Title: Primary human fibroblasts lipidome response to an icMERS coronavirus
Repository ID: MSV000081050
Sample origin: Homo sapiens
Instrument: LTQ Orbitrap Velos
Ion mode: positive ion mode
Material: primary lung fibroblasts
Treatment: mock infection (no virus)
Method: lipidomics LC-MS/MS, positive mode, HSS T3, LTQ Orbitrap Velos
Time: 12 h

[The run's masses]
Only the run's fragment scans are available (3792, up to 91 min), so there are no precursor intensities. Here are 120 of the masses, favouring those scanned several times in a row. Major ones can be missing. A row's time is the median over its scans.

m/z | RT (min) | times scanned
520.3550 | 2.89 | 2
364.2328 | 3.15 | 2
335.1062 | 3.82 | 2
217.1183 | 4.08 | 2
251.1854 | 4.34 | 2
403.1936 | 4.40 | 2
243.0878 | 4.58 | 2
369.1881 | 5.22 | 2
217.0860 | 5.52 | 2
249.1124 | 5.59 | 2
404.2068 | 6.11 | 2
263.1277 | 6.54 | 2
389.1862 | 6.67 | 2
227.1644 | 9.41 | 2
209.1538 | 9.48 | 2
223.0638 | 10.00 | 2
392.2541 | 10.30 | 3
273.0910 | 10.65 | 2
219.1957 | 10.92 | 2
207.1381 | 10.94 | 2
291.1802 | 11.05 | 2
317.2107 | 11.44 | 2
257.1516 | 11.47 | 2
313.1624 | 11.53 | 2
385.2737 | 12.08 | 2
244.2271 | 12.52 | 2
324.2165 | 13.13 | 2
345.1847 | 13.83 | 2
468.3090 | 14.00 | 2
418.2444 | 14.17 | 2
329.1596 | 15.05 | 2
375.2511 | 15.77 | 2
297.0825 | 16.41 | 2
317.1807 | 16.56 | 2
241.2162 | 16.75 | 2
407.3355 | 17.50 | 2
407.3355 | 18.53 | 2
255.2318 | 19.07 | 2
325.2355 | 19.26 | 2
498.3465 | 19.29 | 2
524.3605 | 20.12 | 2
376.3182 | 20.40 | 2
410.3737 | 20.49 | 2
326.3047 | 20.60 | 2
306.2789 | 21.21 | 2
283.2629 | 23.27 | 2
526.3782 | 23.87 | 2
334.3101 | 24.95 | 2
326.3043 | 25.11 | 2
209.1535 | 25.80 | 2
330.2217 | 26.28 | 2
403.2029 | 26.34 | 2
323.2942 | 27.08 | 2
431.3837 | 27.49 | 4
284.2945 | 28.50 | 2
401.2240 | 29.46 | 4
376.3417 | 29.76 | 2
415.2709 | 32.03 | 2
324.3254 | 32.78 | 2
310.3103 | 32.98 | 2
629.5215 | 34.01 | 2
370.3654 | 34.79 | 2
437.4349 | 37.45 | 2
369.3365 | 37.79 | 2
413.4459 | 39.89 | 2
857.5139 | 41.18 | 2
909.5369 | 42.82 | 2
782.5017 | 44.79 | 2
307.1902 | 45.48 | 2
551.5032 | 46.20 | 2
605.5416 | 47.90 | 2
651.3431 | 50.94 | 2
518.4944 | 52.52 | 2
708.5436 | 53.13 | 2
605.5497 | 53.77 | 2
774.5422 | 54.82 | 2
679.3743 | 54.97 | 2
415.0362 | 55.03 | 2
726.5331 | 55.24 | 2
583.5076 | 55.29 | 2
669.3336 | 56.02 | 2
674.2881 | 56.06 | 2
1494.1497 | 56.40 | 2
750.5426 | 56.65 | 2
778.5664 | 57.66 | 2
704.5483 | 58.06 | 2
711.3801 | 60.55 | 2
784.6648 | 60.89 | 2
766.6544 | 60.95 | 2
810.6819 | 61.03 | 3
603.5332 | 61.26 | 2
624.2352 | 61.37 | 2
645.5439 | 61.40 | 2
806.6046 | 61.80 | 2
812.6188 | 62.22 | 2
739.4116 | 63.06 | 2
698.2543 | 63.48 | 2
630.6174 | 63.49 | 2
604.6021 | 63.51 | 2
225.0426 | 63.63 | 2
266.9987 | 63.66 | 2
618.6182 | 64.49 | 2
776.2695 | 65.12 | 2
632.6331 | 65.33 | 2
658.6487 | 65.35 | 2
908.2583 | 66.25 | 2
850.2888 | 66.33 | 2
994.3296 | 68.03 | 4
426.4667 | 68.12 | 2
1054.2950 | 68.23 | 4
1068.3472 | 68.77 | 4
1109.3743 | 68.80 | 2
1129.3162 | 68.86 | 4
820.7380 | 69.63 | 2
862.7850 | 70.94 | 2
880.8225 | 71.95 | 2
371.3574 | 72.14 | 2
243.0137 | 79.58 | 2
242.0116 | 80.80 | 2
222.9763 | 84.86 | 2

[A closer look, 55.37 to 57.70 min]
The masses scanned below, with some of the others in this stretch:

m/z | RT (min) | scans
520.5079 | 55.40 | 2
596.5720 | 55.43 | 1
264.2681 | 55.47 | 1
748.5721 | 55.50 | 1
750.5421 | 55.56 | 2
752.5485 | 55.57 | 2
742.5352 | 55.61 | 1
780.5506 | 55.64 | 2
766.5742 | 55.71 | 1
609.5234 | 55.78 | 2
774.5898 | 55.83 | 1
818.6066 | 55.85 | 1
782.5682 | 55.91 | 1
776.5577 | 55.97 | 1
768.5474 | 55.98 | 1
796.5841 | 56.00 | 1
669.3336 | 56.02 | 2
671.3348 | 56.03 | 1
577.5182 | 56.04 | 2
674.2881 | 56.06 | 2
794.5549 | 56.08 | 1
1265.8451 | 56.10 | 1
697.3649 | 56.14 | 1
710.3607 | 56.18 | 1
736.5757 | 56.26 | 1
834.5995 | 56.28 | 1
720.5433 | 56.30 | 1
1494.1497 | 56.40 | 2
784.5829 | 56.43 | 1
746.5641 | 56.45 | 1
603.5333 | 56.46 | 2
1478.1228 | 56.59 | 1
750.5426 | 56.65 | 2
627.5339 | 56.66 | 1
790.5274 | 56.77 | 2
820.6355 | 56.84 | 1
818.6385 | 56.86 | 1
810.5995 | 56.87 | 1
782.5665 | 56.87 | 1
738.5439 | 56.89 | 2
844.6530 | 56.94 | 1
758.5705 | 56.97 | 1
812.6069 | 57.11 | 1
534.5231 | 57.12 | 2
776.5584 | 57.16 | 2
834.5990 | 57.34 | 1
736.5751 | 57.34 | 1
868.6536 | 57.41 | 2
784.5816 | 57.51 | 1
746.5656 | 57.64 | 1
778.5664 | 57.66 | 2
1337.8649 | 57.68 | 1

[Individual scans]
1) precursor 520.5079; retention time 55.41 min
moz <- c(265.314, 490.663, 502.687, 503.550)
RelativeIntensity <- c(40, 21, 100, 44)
Best ion formula, uncertain: C34H66NO2+. Some main peaks are unassigned, so the spectrum may be mixed.

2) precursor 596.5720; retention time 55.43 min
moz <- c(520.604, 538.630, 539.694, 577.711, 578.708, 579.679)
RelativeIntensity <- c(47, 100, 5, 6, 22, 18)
Reads as inorganic or metal-containing ion.

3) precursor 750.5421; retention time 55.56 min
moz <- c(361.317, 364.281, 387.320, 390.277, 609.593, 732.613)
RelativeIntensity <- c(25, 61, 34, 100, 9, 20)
Best ion formula, uncertain: C43H77NO7P+.

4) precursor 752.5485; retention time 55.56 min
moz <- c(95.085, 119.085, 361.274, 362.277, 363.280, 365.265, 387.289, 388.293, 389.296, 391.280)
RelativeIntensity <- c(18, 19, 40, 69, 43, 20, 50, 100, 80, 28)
Best ion formula, uncertain: C43H77NO7P+. Class: Glycerophospholipids. What was isolated is the M+2 isotope of that ion.

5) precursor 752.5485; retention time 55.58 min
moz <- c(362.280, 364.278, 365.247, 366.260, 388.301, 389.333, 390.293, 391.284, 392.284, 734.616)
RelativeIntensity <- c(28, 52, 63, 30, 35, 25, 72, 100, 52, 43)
Best ion formula, uncertain: C43H77NO7P+. Class: Glycerophospholipids. What was isolated is the M+2 isotope of that ion.

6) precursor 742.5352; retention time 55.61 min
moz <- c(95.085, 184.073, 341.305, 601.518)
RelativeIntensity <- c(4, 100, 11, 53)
Best ion formula, uncertain: C41H77NO8P+. Class: Glycerophospholipids.
Peak formulas, by exact mass: 601.518 C39H69O4+ | 341.305 C21H41O3+ | 184.073 C5H15NO4P+ | 95.085 C7H11+

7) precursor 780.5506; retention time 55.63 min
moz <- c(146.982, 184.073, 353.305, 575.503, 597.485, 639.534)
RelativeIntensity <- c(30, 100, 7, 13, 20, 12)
Best ion formula, uncertain: C42H80NNaO8P+. Class: Glycerophospholipids.
Peak formulas, by exact mass: 575.503 C37H67O4+ | 353.305 C22H41O3+ | 146.982 C2H5NaO4P+

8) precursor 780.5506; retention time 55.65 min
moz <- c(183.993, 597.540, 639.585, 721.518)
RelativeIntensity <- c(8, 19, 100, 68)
Ion C42H80NNaO8P+, likely [M+Na]+ of C42H80NO8P; structure open. Class: Glycerophospholipids. This scan alone may not settle the call.
Peak formulas, by exact mass: 721.518 C42H74O7P+ | 639.585 C40H80O3P+

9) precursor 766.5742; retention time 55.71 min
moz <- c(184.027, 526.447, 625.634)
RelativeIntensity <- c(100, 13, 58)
Best ion formula, uncertain: C44H81NO7P+. This scan alone may not settle the call.

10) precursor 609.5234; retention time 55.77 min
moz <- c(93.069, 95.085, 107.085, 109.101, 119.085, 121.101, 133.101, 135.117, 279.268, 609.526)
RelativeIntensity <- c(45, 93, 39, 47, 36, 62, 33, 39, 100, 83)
Formula only (level 4): C41H68O3, [M+H]+.
Peak formulas, by exact mass: 609.526 precursor | 279.268 C19H35O+ | 135.117 C10H15+ | 133.101 C10H13+ | 121.101 C9H13+ | 119.085 C9H11+ | 109.101 C8H13+ | 107.085 C8H11+ | 95.085 C7H11+ | 93.069 C7H9+

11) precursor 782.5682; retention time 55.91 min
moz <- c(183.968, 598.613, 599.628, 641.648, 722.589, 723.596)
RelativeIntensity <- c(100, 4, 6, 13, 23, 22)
Best ion formula, uncertain: C44H81NO8P+. Some main peaks are unassigned, so the spectrum may be mixed.

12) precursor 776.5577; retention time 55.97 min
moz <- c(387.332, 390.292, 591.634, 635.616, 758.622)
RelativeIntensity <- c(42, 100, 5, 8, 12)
The ion is C45H79NO7P+. Class: Glycerophospholipids. This scan alone may not settle the call.

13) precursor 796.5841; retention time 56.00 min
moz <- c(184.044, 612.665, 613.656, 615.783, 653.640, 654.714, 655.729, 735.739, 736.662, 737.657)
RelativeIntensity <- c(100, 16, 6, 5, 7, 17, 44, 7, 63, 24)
Best ion formula, uncertain: C45H83NO8P+. Some main peaks are unassigned, so the spectrum may be mixed.

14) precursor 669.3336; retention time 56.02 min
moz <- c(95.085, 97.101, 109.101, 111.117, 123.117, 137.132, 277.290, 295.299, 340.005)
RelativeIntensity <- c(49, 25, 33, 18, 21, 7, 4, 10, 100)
Fragments with one fitting formula: 137.132 C10H17+, 123.117 C9H15+, 111.117 C8H15+, 109.101 C8H13+, 97.101 C7H13+, 95.085 C7H11+. Formula: undetermined. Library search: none.

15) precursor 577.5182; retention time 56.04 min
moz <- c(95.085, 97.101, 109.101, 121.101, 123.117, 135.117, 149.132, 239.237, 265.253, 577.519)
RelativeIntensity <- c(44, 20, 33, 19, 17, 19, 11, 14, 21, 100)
The ion is C37H69O4+. Class: Glycerolipids.
Peak formulas, by exact mass: 577.519 precursor | 265.253 C18H33O+ | 239.237 C16H31O+ | 149.132 C11H17+ | 135.117 C10H15+ | 123.117 C9H15+ | 121.101 C9H13+ | 109.101 C8H13+ | 97.101 C7H13+ | 95.085 C7H11+

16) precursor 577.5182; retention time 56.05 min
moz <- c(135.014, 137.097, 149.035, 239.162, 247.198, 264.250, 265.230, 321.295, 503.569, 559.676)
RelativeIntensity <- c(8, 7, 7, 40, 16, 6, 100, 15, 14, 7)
The ion is C37H69O4+. This scan alone may not settle the call. Some main peaks are unassigned, so the spectrum may be mixed.

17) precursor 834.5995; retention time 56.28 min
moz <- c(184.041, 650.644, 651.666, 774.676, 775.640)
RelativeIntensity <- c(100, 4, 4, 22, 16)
Best ion formula, uncertain: C48H85NO8P+. This scan alone may not settle the call. Some main peaks are unassigned, so the spectrum may be mixed.

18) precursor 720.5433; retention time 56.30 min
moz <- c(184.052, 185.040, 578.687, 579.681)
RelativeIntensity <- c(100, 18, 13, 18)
Best ion formula, uncertain: C39H77NO8P+. What was isolated is the M+2 isotope of that ion.

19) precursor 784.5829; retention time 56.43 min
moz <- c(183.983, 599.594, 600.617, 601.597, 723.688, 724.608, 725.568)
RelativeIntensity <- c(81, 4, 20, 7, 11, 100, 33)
Best ion formula, uncertain: C44H83NO8P+.

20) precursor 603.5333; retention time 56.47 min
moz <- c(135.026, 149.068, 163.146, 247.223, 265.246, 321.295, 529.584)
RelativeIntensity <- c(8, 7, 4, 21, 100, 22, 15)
The ion is C39H71O4+. This scan alone may not settle the call. Some main peaks are unassigned, so the spectrum may be mixed.

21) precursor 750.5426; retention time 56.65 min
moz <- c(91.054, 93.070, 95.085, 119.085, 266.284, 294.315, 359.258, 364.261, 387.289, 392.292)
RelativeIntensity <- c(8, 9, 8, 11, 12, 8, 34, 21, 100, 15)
The ion is C43H77NO7P+. Class: Glycerophospholipids.
Peak formulas, by exact mass: 392.292 C20H43NO4P+ | 387.289 C25H39O3+ | 364.261 C18H39NO4P+ | 359.258 C23H35O3+ | 294.315 C20H40N+ | 266.284 C18H36N+ | 119.085 C9H11+ | 95.085 C7H11+ | 93.070 C7H9+ | 91.054 C7H7+

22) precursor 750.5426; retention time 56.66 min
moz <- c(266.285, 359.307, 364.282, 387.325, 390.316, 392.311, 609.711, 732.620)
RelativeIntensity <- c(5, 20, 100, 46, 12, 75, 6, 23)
Best ion formula, uncertain: C43H77NO7P+. This scan alone may not settle the call.

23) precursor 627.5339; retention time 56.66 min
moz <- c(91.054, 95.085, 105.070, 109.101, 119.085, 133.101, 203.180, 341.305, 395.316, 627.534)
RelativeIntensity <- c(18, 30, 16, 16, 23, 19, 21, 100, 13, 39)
Ion C41H71O4+, likely [M+H-H2O]+ of C41H72O5; structure open. Class: Glycerolipids.
Peak formulas, by exact mass: 627.534 precursor | 395.316 C24H43O4+ | 341.305 C21H41O3+ | 203.180 C15H23+ | 133.101 C10H13+ | 119.085 C9H11+ | 109.101 C8H13+ | 105.070 C8H9+ | 95.085 C7H11+ | 91.054 C7H7+

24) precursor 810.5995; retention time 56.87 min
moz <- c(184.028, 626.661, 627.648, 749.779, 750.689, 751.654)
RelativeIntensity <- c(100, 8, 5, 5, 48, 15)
The ion is C46H85NO8P+. Class: Glycerophospholipids.
Peak formulas, by exact mass: 626.661 C44H84N+ | 184.028 C8H9O3P+•

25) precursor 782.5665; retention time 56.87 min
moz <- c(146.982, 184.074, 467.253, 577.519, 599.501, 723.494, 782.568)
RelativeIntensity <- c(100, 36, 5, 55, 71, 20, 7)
[M+Na]+ of PC 34:1, C42H82NO8P.
Peak formulas, by exact mass: 782.568 precursor | 723.494 C39H73NaO8P+ (C3H9N lost) | 577.519 C37H69O4+ | 467.253 C23H41NaO6P+ | 146.982 C2H5NaO4P+

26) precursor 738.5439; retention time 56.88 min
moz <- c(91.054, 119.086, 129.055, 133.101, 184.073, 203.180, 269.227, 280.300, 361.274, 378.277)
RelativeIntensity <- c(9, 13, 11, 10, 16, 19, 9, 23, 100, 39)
The ion is C42H77NO7P+. Class: Glycerophospholipids.
Peak formulas, by exact mass: 378.277 C19H41NO4P+ | 361.274 C23H37O3+ | 280.300 C19H38N+ | 269.227 C20H29+ | 203.180 C15H23+ | 184.073 C5H15NO4P+ | 133.101 C10H13+ | 129.055 C6H9O3+ | 119.086 C9H11+ | 91.054 C7H7+

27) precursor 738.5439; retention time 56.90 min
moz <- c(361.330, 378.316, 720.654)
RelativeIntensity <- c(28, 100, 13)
The ion is C42H77NO7P+. Class: Glycerophospholipids. This scan alone may not settle the call.
Peak formulas, by exact mass: 378.316 C27H40N+ | 361.330 C21H45O4+

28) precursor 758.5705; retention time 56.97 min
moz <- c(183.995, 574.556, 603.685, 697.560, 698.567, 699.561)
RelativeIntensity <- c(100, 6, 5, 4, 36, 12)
Ranked ion formulas (unconfirmed): C42H81NO8P+, score 0.23. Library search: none.

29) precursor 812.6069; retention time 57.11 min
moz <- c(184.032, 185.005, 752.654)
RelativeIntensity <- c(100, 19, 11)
Best ion formula, uncertain: C46H85NO8P+. What was isolated is the M+2 isotope of that ion.

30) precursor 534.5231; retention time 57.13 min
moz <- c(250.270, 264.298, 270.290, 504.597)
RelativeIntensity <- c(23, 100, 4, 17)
The ion is C35H68NO2+. This scan alone may not settle the call. Some main peaks are unassigned, so the spectrum may be mixed.

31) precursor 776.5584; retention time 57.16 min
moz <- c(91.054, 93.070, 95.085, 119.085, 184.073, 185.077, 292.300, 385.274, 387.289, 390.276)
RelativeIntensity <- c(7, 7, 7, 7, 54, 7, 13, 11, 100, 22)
The ion is C45H79NO7P+. Class: Glycerophospholipids.
Peak formulas, by exact mass: 390.276 C20H41NO4P+ | 387.289 C25H39O3+ | 385.274 C25H37O3+ | 292.300 C20H38N+ | 184.073 C5H15NO4P+ | 119.085 C9H11+ | 95.085 C7H11+ | 93.070 C7H9+ | 91.054 C7H7+

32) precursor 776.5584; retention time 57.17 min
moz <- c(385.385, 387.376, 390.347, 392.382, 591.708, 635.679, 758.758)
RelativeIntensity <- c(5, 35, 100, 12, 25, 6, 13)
The ion is C45H79NO7P+. This scan alone may not settle the call.

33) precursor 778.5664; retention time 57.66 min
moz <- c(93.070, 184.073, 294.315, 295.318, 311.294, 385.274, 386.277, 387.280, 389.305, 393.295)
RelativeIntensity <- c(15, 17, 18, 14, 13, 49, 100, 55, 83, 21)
Fragments with one fitting formula: 93.070 C7H9+. Formula: undetermined. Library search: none.

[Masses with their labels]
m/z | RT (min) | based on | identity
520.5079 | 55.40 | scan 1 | tentatively C34H66NO2+ (the spectrum may be mixed)
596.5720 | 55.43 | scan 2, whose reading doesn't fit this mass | no label
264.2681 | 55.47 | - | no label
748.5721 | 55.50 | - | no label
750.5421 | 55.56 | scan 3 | tentatively C43H77NO7P+
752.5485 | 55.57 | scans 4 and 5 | perhaps an isotope peak of C43H77NO7P+
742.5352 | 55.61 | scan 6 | tentatively C41H77NO8P+
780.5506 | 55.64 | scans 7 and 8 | probably C42H80NO8P [M+Na]+
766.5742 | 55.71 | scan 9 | tentatively C44H81NO7P+
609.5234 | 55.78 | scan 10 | probably C41H68O3 [M+H]+
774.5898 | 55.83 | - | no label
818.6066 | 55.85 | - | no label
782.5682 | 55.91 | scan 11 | tentatively C44H81NO8P+ (the spectrum may be mixed)
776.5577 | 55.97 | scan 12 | probably C45H79NO7P+
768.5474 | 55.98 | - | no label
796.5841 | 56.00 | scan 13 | tentatively C45H83NO8P+ (the spectrum may be mixed)
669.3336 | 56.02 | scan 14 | no label
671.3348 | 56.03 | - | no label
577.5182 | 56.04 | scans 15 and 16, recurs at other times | C37H69O4+ (perhaps background, or a peak's tail)
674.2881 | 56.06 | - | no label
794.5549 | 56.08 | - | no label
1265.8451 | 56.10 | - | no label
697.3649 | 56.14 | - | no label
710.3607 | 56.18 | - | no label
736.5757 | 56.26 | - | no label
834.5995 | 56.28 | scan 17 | tentatively C48H85NO8P+ (the spectrum may be mixed)
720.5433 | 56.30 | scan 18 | perhaps an isotope peak of C39H77NO8P+
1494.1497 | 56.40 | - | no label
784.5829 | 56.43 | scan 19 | tentatively C44H83NO8P+
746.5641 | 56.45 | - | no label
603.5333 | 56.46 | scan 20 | probably C39H71O4+ (the spectrum may be mixed)
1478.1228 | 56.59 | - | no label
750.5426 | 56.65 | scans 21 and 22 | C43H77NO7P+
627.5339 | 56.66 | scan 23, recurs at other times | probably C41H72O5 [M+H-H2O]+ (perhaps background, or a peak's tail)
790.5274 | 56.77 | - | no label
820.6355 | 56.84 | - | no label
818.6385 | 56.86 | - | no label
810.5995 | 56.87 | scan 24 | C46H85NO8P+
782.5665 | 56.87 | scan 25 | PC 34:1, C42H82NO8P [M+Na]+
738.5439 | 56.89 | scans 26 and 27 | C42H77NO7P+
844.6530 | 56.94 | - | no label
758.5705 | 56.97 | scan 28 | no label
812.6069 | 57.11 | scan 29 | perhaps an isotope peak of C46H85NO8P+
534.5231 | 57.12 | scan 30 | probably C35H68NO2+ (the spectrum may be mixed)
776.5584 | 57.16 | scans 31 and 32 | C45H79NO7P+
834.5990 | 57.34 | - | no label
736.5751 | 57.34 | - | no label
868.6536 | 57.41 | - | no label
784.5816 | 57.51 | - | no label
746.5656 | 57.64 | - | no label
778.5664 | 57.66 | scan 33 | no label
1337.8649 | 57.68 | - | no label